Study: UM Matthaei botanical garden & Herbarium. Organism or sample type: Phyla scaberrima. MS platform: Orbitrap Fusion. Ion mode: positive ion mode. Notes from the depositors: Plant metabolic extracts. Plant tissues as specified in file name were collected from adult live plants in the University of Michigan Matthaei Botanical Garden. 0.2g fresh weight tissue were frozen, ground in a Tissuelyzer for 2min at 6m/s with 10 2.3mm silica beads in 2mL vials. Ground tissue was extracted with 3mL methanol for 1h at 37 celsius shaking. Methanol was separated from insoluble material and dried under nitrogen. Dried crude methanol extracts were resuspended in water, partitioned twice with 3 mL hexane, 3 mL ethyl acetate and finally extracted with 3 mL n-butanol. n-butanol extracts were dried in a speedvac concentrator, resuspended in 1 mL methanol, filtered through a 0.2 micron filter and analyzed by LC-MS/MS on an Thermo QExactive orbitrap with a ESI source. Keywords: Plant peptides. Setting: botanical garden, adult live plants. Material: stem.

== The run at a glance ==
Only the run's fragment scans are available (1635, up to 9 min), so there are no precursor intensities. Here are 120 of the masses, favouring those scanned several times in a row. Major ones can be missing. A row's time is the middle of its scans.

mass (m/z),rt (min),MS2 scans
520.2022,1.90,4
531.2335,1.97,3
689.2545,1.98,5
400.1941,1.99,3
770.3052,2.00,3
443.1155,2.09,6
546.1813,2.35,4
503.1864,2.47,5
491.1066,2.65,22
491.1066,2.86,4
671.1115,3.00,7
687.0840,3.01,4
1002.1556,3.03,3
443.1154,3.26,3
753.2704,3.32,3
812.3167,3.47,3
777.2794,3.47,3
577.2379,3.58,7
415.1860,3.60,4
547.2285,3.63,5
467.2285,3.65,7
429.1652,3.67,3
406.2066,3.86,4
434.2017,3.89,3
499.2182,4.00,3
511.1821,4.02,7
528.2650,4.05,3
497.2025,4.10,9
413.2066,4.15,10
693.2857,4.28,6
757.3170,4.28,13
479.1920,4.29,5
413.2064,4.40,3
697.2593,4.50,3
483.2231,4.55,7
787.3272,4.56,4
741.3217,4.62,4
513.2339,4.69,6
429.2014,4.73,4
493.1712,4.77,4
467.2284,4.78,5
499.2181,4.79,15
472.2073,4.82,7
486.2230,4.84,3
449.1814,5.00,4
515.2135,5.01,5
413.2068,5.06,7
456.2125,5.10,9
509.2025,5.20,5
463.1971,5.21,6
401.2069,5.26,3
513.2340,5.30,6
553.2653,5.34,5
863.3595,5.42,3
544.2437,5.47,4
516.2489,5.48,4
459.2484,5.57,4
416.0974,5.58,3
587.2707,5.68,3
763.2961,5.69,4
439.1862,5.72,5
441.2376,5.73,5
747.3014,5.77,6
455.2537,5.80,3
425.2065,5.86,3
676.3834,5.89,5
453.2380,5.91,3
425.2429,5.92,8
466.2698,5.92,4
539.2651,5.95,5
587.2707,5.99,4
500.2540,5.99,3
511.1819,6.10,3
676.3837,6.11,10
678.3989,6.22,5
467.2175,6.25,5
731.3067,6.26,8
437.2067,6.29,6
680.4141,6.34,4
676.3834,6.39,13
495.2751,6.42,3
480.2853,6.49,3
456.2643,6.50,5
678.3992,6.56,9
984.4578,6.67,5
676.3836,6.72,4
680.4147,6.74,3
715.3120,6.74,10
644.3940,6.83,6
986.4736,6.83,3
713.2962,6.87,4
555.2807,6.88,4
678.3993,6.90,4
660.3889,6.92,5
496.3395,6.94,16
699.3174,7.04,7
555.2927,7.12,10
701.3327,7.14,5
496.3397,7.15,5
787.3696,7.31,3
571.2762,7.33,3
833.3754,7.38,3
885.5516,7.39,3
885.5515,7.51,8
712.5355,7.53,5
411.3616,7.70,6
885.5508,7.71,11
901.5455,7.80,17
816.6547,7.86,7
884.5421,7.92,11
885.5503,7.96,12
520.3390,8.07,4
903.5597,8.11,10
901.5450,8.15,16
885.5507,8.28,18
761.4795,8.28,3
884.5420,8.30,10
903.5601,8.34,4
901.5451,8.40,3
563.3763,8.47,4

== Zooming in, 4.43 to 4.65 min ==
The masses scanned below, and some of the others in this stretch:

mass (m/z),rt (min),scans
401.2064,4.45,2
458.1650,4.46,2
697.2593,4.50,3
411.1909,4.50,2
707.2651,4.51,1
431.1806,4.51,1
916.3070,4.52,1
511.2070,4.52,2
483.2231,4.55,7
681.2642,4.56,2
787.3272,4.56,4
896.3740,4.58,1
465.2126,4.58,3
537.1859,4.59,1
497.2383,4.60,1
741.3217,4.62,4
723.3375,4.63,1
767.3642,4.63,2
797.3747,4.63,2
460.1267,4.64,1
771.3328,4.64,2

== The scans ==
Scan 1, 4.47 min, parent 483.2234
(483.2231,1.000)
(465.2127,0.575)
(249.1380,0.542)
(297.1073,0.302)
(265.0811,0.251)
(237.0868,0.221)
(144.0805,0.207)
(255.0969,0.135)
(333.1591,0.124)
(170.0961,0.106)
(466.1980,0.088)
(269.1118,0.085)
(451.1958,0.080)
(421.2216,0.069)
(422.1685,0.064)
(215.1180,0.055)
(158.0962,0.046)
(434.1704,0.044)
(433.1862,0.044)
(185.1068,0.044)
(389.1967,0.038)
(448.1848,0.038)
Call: Likely formula C25H30N4O6 ([M+H]+, ion C25H31N4O6+). Confidence 0.99.
Peak assignments:
144.0805 C10H10N+
158.0962 C11H12N+
170.0961 C12H12N+
185.1068 C12H13N2+
215.1180 C13H15N2O+
237.0868 C11H13N2O4+
249.1380 C17H17N2+
255.0969 C11H15N2O5+
265.0811 C12H13N2O5+
297.1073 C13H17N2O6+
333.1591 C21H21N2O2+
389.1967 C23H25N4O2+
433.1862 C24H25N4O4+
434.1704 C24H24N3O5+
448.1848 C25H26N3O5+
451.1958 C24H27N4O5+
465.2127 C25H29N4O5+
466.1980 C25H28N3O6+
483.2231 C25H31N4O6+ (precursor)

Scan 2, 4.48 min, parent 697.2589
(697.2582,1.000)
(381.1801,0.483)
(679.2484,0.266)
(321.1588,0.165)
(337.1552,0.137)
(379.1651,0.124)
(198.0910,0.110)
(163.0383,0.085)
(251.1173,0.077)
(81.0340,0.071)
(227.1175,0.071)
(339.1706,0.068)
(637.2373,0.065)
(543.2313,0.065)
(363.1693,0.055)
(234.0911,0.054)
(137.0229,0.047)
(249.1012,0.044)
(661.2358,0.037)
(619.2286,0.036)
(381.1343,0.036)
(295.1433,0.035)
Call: Ion formula probably C35H41N2O13+. Confidence 0.63.
Peak assignments:
81.0340 C5H5O+
137.0229 C7H5O3+
163.0383 C9H7O3+
198.0910 C13H12NO+
227.1175 C14H15N2O+
234.0911 C16H12NO+
249.1012 C16H13N2O+
251.1173 C16H15N2O+
295.1433 C18H19N2O2+
321.1588 C20H21N2O2+
337.1552 C20H21N2O3+
339.1706 C20H23N2O3+
363.1693 C22H23N2O3+
379.1651 C22H23N2O4+
381.1343 C10H25N2O13+
381.1801 C22H25N2O4+
619.2286 C33H35N2O10+
637.2373 C33H37N2O11+
679.2484 C35H39N2O12+
697.2582 C35H41N2O13+ (precursor)

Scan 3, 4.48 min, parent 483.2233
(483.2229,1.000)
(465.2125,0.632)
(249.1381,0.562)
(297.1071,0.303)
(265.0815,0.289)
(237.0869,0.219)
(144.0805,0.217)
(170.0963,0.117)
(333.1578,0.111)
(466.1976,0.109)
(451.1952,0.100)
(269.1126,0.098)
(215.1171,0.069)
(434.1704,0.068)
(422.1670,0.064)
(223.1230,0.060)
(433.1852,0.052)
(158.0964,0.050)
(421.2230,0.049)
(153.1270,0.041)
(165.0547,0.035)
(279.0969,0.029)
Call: Likely formula C25H30N4O6 ([M+H]+, ion C25H31N4O6+). Confidence 0.99.
Peak assignments:
144.0805 C10H10N+
153.1270 C10H17O+
158.0964 C11H12N+
165.0547 C9H9O3+
170.0963 C12H12N+
215.1171 C13H15N2O+
223.1230 C15H15N2+
237.0869 C11H13N2O4+
249.1381 C17H17N2+
265.0815 C12H13N2O5+
269.1126 C12H17N2O5+
279.0969 C13H15N2O5+
297.1071 C13H17N2O6+
421.2230 C24H29N4O3+
433.1852 C24H25N4O4+
434.1704 C24H24N3O5+
465.2125 C25H29N4O5+
466.1976 C25H28N3O6+
483.2229 C25H31N4O6+ (precursor)

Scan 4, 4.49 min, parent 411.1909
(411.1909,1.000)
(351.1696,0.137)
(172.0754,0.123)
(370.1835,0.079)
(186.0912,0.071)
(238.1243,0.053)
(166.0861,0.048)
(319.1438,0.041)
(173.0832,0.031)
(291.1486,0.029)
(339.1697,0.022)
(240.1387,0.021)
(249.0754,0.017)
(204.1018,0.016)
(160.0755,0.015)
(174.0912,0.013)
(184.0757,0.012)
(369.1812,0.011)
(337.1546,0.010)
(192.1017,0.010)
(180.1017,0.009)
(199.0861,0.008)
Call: Likely formula C23H26N2O5 ([M+H]+, ion C23H27N2O5+). Confidence 0.94.
Peak assignments:
160.0755 C10H10NO+
166.0861 C9H12NO2+
172.0754 C11H10NO+
173.0832 C11H11NO+•
174.0912 C11H12NO+
180.1017 C10H14NO2+
184.0757 C12H10NO+
186.0912 C12H12NO+
192.1017 C11H14NO2+
199.0861 C12H11N2O+
204.1018 C12H14NO2+
240.1387 C16H18NO+
249.0754 C13H13O5+
291.1486 C19H19N2O+
319.1438 C20H19N2O2+
337.1546 C20H21N2O3+
339.1697 C20H23N2O3+
351.1696 C21H23N2O3+
369.1812 C21H25N2O4+
411.1909 C23H27N2O5+ (precursor)

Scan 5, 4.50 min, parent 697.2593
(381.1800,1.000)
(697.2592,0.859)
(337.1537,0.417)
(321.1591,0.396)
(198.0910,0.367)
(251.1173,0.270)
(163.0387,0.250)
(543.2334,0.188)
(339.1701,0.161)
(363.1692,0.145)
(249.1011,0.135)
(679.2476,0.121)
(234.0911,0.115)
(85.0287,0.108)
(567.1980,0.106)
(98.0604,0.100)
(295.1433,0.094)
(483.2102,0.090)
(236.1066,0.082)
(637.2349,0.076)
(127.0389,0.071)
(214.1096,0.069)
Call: Ion formula probably C35H41N2O13+. Confidence 0.63.
Peak assignments:
85.0287 C4H5O2+
98.0604 C5H8NO+
127.0389 C6H7O3+
163.0387 C9H7O3+
198.0910 C13H12NO+
234.0911 C16H12NO+
236.1066 C16H14NO+
249.1011 C16H13N2O+
251.1173 C16H15N2O+
295.1433 C18H19N2O2+
321.1591 C20H21N2O2+
337.1537 C20H21N2O3+
339.1701 C20H23N2O3+
363.1692 C22H23N2O3+
381.1800 C22H25N2O4+
543.2334 C28H35N2O9+
567.1980 C29H31N2O10+
679.2476 C35H39N2O12+
697.2592 C35H41N2O13+ (precursor)

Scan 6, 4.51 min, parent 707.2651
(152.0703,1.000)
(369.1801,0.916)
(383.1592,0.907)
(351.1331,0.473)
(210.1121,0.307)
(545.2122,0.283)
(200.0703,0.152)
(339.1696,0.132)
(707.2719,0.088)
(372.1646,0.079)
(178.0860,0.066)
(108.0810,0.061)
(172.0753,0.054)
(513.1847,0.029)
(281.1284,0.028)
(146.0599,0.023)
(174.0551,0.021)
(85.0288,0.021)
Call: Ion formula probably C33H43N2O15+. Another ion of the same compound would help confirm this. Confidence 0.69.
Peak assignments:
108.0810 C7H10N+
152.0703 C8H10NO2+
172.0753 C11H10NO+
178.0860 C10H12NO2+
200.0703 C12H10NO2+
210.1121 C11H16NO3+
339.1696 C20H23N2O3+
351.1331 C20H19N2O4+
369.1801 C21H25N2O4+
372.1646 C17H26NO8+
383.1592 C21H23N2O5+
545.2122 C27H33N2O10+
707.2719 C33H43N2O15+ (precursor)

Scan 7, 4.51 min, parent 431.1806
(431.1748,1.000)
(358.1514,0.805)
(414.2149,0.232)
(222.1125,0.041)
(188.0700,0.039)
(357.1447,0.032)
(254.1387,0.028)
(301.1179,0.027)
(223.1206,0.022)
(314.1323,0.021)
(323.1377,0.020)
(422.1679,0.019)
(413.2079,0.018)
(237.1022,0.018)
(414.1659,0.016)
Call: Tentative formulas, best first: C22H27N2O7+ 0.54. The first would be C22H26N2O7 as [M+H]+. Under C22H27N2O7+: peaks explained: 222.1125 C12H16NO3+, 188.0700 C11H10NO2+.

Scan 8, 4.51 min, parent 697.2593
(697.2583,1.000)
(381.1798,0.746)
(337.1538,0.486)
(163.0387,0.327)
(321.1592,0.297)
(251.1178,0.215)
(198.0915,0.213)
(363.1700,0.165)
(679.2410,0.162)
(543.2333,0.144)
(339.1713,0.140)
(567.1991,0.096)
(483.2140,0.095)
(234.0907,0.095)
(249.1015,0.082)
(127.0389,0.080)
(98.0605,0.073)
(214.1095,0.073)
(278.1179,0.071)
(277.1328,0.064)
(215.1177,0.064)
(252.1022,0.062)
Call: Ion formula probably C35H41N2O13+. Confidence 0.63.
Peak assignments:
98.0605 C5H8NO+
127.0389 C6H7O3+
163.0387 C9H7O3+
198.0915 C13H12NO+
215.1177 C13H15N2O+
234.0907 C16H12NO+
249.1015 C16H13N2O+
251.1178 C16H15N2O+
252.1022 C16H14NO2+
277.1328 C18H17N2O+
278.1179 C18H16NO2+
321.1592 C20H21N2O2+
337.1538 C20H21N2O3+
363.1700 C22H23N2O3+
381.1798 C22H25N2O4+
543.2333 C28H35N2O9+
567.1991 C34H31O8+
697.2583 C35H41N2O13+ (precursor)

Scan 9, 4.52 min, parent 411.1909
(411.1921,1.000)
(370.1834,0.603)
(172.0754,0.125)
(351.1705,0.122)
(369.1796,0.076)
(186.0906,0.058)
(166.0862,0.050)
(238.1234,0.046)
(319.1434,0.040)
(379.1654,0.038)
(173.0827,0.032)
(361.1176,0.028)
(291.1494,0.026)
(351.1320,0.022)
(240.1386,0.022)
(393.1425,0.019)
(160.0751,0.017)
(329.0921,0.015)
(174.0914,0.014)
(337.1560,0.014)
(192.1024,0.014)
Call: Likely formula C23H26N2O5 ([M+H]+, ion C23H27N2O5+).

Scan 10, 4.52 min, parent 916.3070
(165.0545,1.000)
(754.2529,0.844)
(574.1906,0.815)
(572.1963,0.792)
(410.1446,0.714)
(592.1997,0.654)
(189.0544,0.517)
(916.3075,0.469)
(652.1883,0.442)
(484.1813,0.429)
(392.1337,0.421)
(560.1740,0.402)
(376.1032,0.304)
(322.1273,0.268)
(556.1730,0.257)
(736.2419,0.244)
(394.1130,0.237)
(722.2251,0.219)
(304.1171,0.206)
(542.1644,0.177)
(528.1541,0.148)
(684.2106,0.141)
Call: Likely formula C40H53NO23 ([M+H]+, ion C40H54NO23+). Confidence 0.93.
Peak assignments:
165.0545 C9H9O3+
189.0544 C11H9O3+
304.1171 C16H18NO5+
322.1273 C16H20NO6+
376.1032 C18H18NO8+
392.1337 C19H22NO8+
394.1130 C18H20NO9+
410.1446 C19H24NO9+
484.1813 C22H30NO11+
528.1541 C19H30NO16+
542.1644 C27H28NO11+
560.1740 C27H30NO12+
572.1963 C25H34NO14+
574.1906 C28H32NO12+
592.1997 C25H36O16+•
722.2251 C30H42O20+•
736.2419 C34H42NO17+
754.2529 C34H44NO18+
916.3075 C40H54NO23+ (precursor)

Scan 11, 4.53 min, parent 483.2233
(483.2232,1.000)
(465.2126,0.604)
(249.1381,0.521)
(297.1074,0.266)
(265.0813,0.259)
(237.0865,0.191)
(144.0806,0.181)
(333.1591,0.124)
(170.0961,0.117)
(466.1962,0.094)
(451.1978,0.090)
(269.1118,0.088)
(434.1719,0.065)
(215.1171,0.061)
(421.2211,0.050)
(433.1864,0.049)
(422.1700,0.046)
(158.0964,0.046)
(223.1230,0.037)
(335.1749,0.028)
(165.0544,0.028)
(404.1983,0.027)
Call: Likely formula C25H30N4O6 ([M+H]+, ion C25H31N4O6+). Confidence 0.99.
Peak assignments:
144.0806 C10H10N+
158.0964 C11H12N+
165.0544 C9H9O3+
170.0961 C12H12N+
215.1171 C13H15N2O+
223.1230 C15H15N2+
237.0865 C11H13N2O4+
249.1381 C17H17N2+
265.0813 C12H13N2O5+
297.1074 C13H17N2O6+
333.1591 C21H21N2O2+
335.1749 C21H23N2O2+
422.1700 C23H24N3O5+
433.1864 C24H25N4O4+
451.1978 C24H27N4O5+
465.2126 C25H29N4O5+
466.1962 C25H28N3O6+
483.2232 C25H31N4O6+ (precursor)

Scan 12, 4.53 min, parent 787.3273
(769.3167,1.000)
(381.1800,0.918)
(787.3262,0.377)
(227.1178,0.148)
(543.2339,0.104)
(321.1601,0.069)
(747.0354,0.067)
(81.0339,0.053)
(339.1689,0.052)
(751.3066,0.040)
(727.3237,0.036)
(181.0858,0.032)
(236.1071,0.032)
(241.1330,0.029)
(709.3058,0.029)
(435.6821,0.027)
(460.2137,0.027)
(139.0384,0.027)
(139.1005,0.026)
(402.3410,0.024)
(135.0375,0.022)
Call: Precursor loses H2O to 769.3167. Low-mass fragments fit 81.0339 C5H5O+.

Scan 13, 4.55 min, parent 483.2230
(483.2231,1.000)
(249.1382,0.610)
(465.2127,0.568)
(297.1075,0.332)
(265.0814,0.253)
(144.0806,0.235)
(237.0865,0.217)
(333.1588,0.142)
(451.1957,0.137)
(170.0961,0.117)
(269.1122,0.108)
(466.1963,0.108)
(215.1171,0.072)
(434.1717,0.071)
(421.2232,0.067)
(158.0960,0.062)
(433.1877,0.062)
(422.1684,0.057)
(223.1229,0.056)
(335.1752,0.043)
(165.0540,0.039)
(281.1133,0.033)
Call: Likely formula C25H30N4O6 ([M+H]+, ion C25H31N4O6+). Confidence 0.99.
Peak assignments:
144.0806 C10H10N+
158.0960 C11H12N+
165.0540 C9H9O3+
170.0961 C12H12N+
215.1171 C13H15N2O+
223.1229 C15H15N2+
237.0865 C11H13N2O4+
249.1382 C17H17N2+
265.0814 C12H13N2O5+
269.1122 C12H17N2O5+
281.1133 C13H17N2O5+
297.1075 C13H17N2O6+
333.1588 C21H21N2O2+
335.1752 C21H23N2O2+
421.2232 C24H29N4O3+
433.1877 C24H25N4O4+
434.1717 C24H24N3O5+
451.1957 C24H27N4O5+
465.2127 C25H29N4O5+
466.1963 C25H28N3O6+
483.2231 C25H31N4O6+ (precursor)

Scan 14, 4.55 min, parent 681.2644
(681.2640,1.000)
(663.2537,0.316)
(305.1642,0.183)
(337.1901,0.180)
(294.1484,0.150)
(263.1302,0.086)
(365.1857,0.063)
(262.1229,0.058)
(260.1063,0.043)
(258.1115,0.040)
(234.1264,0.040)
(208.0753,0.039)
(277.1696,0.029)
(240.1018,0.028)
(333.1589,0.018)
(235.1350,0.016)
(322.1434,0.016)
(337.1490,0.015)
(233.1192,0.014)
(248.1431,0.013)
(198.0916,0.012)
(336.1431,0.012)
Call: Precursor loses H2O to 663.2537. Tentative formulas, best first: C35H41N2O12+ 0.66. The first would be C35H40N2O12 as [M+H]+. Under C35H41N2O12+: fragments: 663.2537 C35H39N2O11+, 365.1857 C22H25N2O3+, 337.1901 C21H25N2O2+, 337.1490 C14H25O9+, 333.1589 C21H21N2O2+, 322.1434 C20H20NO3+, 305.1642 C20H21N2O+, 294.1484 C19H20NO2+, 277.1696 C19H21N2+, 262.1229 C18H16NO+, 260.1063 C18H14NO+, 258.1115 C15H16NO3+, 248.1431 C18H18N+, 240.1018 C15H14NO2+, 208.0753 C14H10NO+.

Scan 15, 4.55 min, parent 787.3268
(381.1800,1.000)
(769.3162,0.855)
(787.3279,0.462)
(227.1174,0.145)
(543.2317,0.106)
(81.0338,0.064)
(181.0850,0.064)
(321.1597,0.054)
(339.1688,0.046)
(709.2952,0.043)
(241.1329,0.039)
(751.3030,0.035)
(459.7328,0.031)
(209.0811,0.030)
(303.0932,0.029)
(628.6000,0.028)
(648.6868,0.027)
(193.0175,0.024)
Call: Precursor loses H2O to 769.3162. Low-mass fragments fit 81.0338 C5H5O+.

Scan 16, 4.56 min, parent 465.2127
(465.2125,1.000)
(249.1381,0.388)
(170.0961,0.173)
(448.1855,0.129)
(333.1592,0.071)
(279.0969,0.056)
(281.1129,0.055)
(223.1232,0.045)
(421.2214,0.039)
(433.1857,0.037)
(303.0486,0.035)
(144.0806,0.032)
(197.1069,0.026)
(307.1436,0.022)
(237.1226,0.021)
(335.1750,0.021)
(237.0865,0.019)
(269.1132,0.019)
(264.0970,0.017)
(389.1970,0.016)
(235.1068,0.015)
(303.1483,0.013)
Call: Composition C25H29N4O5+; not identified further. Confidence 0.99.
Peak assignments:
144.0806 C10H10N+
170.0961 C12H12N+
197.1069 C13H13N2+
223.1232 C15H15N2+
237.0865 C11H13N2O4+
237.1226 C12H17N2O3+
249.1381 C17H17N2+
264.0970 C12H14N3O4+
269.1132 C12H17N2O5+
279.0969 C13H15N2O5+
281.1129 C13H17N2O5+
307.1436 C19H19N2O2+
333.1592 C21H21N2O2+
335.1750 C21H23N2O2+
389.1970 C23H25N4O2+
433.1857 C24H25N4O4+
448.1855 C25H26N3O5+
465.2125 C25H29N4O5+ (precursor)

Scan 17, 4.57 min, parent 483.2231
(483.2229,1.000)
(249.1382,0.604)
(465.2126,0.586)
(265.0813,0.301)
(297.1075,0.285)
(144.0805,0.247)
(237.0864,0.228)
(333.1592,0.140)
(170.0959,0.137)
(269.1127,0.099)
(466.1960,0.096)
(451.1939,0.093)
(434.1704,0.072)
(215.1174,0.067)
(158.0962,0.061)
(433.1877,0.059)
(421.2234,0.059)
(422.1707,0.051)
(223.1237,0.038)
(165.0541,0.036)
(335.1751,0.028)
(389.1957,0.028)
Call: Likely formula C25H30N4O6 ([M+H]+, ion C25H31N4O6+). Confidence 0.99.
Peak assignments:
144.0805 C10H10N+
158.0962 C11H12N+
165.0541 C9H9O3+
170.0959 C12H12N+
215.1174 C13H15N2O+
237.0864 C11H13N2O4+
249.1382 C17H17N2+
265.0813 C12H13N2O5+
269.1127 C12H17N2O5+
297.1075 C13H17N2O6+
333.1592 C21H21N2O2+
335.1751 C21H23N2O2+
421.2234 C24H29N4O3+
422.1707 C23H24N3O5+
433.1877 C24H25N4O4+
434.1704 C24H24N3O5+
465.2126 C25H29N4O5+
466.1960 C25H28N3O6+
483.2229 C25H31N4O6+ (precursor)

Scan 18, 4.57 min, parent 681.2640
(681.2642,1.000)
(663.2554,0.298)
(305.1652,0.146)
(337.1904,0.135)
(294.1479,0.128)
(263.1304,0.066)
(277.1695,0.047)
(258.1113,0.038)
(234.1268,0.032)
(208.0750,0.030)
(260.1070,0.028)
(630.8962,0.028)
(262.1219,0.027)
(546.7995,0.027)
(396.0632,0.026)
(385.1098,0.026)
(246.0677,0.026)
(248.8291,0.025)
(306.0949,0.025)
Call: Unassigned.

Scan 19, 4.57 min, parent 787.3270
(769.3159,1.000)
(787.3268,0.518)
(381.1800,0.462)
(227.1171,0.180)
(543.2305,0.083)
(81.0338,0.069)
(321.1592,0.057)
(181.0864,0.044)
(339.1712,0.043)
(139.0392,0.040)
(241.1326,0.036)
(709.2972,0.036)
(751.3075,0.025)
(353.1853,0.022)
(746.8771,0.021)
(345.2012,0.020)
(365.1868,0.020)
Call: Precursor loses H2O to 769.3159. Low-mass fragments fit 81.0338 C5H5O+.

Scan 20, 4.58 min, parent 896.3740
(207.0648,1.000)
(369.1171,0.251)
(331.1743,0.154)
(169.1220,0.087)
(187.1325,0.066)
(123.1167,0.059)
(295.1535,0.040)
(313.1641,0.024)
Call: Low-mass fragments fit 169.1220 C10H17O2+, 123.1167 C9H15+.

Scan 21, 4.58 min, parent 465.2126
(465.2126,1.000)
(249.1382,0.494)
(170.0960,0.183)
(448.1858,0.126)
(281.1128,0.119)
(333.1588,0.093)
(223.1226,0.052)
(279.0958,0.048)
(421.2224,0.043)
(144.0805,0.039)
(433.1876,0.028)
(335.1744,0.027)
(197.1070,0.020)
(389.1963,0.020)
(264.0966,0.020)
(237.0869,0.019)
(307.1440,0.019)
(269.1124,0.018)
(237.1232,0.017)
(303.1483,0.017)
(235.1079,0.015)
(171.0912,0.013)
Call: Composition C25H29N4O5+; not identified further. Confidence 0.99.
Peak assignments:
144.0805 C10H10N+
170.0960 C12H12N+
197.1070 C13H13N2+
223.1226 C15H15N2+
249.1382 C17H17N2+
281.1128 C13H17N2O5+
333.1588 C21H21N2O2+
335.1744 C21H23N2O2+
389.1963 C23H25N4O2+
421.2224 C24H29N4O3+
433.1876 C24H25N4O4+
448.1858 C25H26N3O5+
465.2126 C25H29N4O5+ (precursor)

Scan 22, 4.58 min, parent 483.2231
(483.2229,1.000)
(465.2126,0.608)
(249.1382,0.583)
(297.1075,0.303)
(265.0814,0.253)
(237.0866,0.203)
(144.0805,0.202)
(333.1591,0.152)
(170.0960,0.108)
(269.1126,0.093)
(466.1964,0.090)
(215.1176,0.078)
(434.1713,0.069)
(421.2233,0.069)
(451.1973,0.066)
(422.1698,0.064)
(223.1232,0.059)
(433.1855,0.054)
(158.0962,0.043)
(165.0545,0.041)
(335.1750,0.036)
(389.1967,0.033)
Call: Likely formula C25H30N4O6 ([M+H]+, ion C25H31N4O6+). Confidence 0.99.
Peak assignments:
144.0805 C10H10N+
158.0962 C11H12N+
165.0545 C9H9O3+
170.0960 C12H12N+
215.1176 C13H15N2O+
223.1232 C15H15N2+
237.0866 C11H13N2O4+
249.1382 C17H17N2+
265.0814 C12H13N2O5+
269.1126 C12H17N2O5+
297.1075 C13H17N2O6+
333.1591 C21H21N2O2+
335.1750 C21H23N2O2+
389.1967 C23H25N4O2+
421.2233 C24H29N4O3+
422.1698 C23H24N3O5+
433.1855 C24H25N4O4+
434.1713 C24H24N3O5+
451.1973 C24H27N4O5+
465.2126 C25H29N4O5+
466.1964 C25H28N3O6+
483.2229 C25H31N4O6+ (precursor)

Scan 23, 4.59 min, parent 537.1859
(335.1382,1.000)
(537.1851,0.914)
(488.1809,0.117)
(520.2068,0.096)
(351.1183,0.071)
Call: Tentative formulas, best first: C24H35NaO10P+ 0.11.

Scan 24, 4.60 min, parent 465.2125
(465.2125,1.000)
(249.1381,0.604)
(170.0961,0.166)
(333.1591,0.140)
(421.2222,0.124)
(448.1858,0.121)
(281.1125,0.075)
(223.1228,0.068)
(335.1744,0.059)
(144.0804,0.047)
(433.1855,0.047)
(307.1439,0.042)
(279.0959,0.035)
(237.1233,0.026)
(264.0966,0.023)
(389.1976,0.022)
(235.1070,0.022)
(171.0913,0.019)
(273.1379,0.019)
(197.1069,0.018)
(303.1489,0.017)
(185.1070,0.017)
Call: Composition C25H29N4O5+; not identified further. Confidence 0.99.
Peak assignments:
144.0804 C10H10N+
170.0961 C12H12N+
223.1228 C15H15N2+
237.1233 C12H17N2O3+
249.1381 C17H17N2+
281.1125 C13H17N2O5+
307.1439 C19H19N2O2+
333.1591 C21H21N2O2+
335.1744 C21H23N2O2+
421.2222 C24H29N4O3+
433.1855 C24H25N4O4+
448.1858 C25H26N3O5+
465.2125 C25H29N4O5+ (precursor)

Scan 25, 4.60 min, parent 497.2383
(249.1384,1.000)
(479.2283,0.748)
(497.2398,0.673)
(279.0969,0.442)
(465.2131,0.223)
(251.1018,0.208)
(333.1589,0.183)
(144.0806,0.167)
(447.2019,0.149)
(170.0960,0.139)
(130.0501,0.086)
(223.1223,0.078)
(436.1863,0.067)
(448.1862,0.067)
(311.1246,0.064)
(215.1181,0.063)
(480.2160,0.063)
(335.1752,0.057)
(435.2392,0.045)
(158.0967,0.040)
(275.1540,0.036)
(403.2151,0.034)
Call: Likely formula C26H32N4O6 ([M+H]+, ion C26H33N4O6+). This scan alone may not settle the call. Confidence 0.85.
Peak assignments:
130.0501 C5H8NO3+
144.0806 C10H10N+
158.0967 C11H12N+
170.0960 C12H12N+
215.1181 C13H15N2O+
223.1223 C15H15N2+
249.1384 C17H17N2+
251.1018 C12H15N2O4+
279.0969 C13H15N2O5+
333.1589 C21H21N2O2+
335.1752 C21H23N2O2+
435.2392 C25H31N4O3+
436.1863 C24H26N3O5+
447.2019 C25H27N4O4+
448.1862 C25H26N3O5+
465.2131 C25H29N4O5+
479.2283 C26H31N4O5+
497.2398 C26H33N4O6+ (precursor)

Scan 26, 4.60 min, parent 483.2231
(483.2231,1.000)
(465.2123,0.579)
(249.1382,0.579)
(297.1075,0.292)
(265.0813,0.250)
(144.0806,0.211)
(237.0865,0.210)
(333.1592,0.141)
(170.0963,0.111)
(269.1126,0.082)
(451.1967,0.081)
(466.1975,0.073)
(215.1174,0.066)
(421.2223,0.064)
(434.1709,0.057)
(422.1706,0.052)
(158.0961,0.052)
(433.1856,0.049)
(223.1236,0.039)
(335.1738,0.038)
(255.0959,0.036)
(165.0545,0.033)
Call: Likely formula C25H30N4O6 ([M+H]+, ion C25H31N4O6+). Confidence 0.99.
Peak assignments:
144.0806 C10H10N+
158.0961 C11H12N+
165.0545 C9H9O3+
170.0963 C12H12N+
215.1174 C13H15N2O+
223.1236 C15H15N2+
237.0865 C11H13N2O4+
249.1382 C17H17N2+
265.0813 C12H13N2O5+
269.1126 C12H17N2O5+
297.1075 C13H17N2O6+
333.1592 C21H21N2O2+
421.2223 C24H29N4O3+
422.1706 C23H24N3O5+
433.1856 C24H25N4O4+
434.1709 C24H24N3O5+
451.1967 C24H27N4O5+
465.2123 C25H29N4O5+
466.1975 C25H28N3O6+
483.2231 C25H31N4O6+ (precursor)

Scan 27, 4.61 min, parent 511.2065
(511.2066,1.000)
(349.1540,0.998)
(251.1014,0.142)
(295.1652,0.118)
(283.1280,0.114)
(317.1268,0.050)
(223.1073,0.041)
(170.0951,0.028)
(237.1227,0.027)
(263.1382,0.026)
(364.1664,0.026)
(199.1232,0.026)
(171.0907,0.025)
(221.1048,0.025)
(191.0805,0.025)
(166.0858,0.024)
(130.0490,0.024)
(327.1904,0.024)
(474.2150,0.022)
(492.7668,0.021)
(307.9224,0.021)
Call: Ion formula probably C27H31N2O8+. Another ion of the same compound would help confirm this. Confidence 0.68.
Peak assignments:
223.1073 C11H15N2O3+
251.1014 C12H15N2O4+
283.1280 C13H19N2O5+
295.1652 C15H23N2O4+
349.1540 C21H21N2O3+
511.2066 C27H31N2O8+ (precursor)

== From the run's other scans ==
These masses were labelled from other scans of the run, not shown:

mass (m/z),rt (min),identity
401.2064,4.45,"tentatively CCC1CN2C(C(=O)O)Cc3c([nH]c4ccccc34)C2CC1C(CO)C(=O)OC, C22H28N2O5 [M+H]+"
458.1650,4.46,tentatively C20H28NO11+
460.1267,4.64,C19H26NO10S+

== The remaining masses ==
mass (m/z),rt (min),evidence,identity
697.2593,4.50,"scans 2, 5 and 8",tentatively C35H41N2O13+
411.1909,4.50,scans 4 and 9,probably C23H26N2O5 [M+H]+
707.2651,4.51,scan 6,tentatively C33H43N2O15+
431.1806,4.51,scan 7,no label
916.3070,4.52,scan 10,probably C40H53NO23 [M+H]+
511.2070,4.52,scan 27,tentatively C27H31N2O8+
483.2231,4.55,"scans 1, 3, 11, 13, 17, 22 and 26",probably C25H30N4O6 [M+H]+
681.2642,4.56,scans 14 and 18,no label
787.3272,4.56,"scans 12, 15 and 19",no label
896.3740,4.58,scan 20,no label
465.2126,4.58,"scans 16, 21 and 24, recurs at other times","C25H29N4O5+ (perhaps background, or a peak's tail)"
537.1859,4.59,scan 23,no label
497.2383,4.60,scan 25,probably C26H32N4O6 [M+H]+
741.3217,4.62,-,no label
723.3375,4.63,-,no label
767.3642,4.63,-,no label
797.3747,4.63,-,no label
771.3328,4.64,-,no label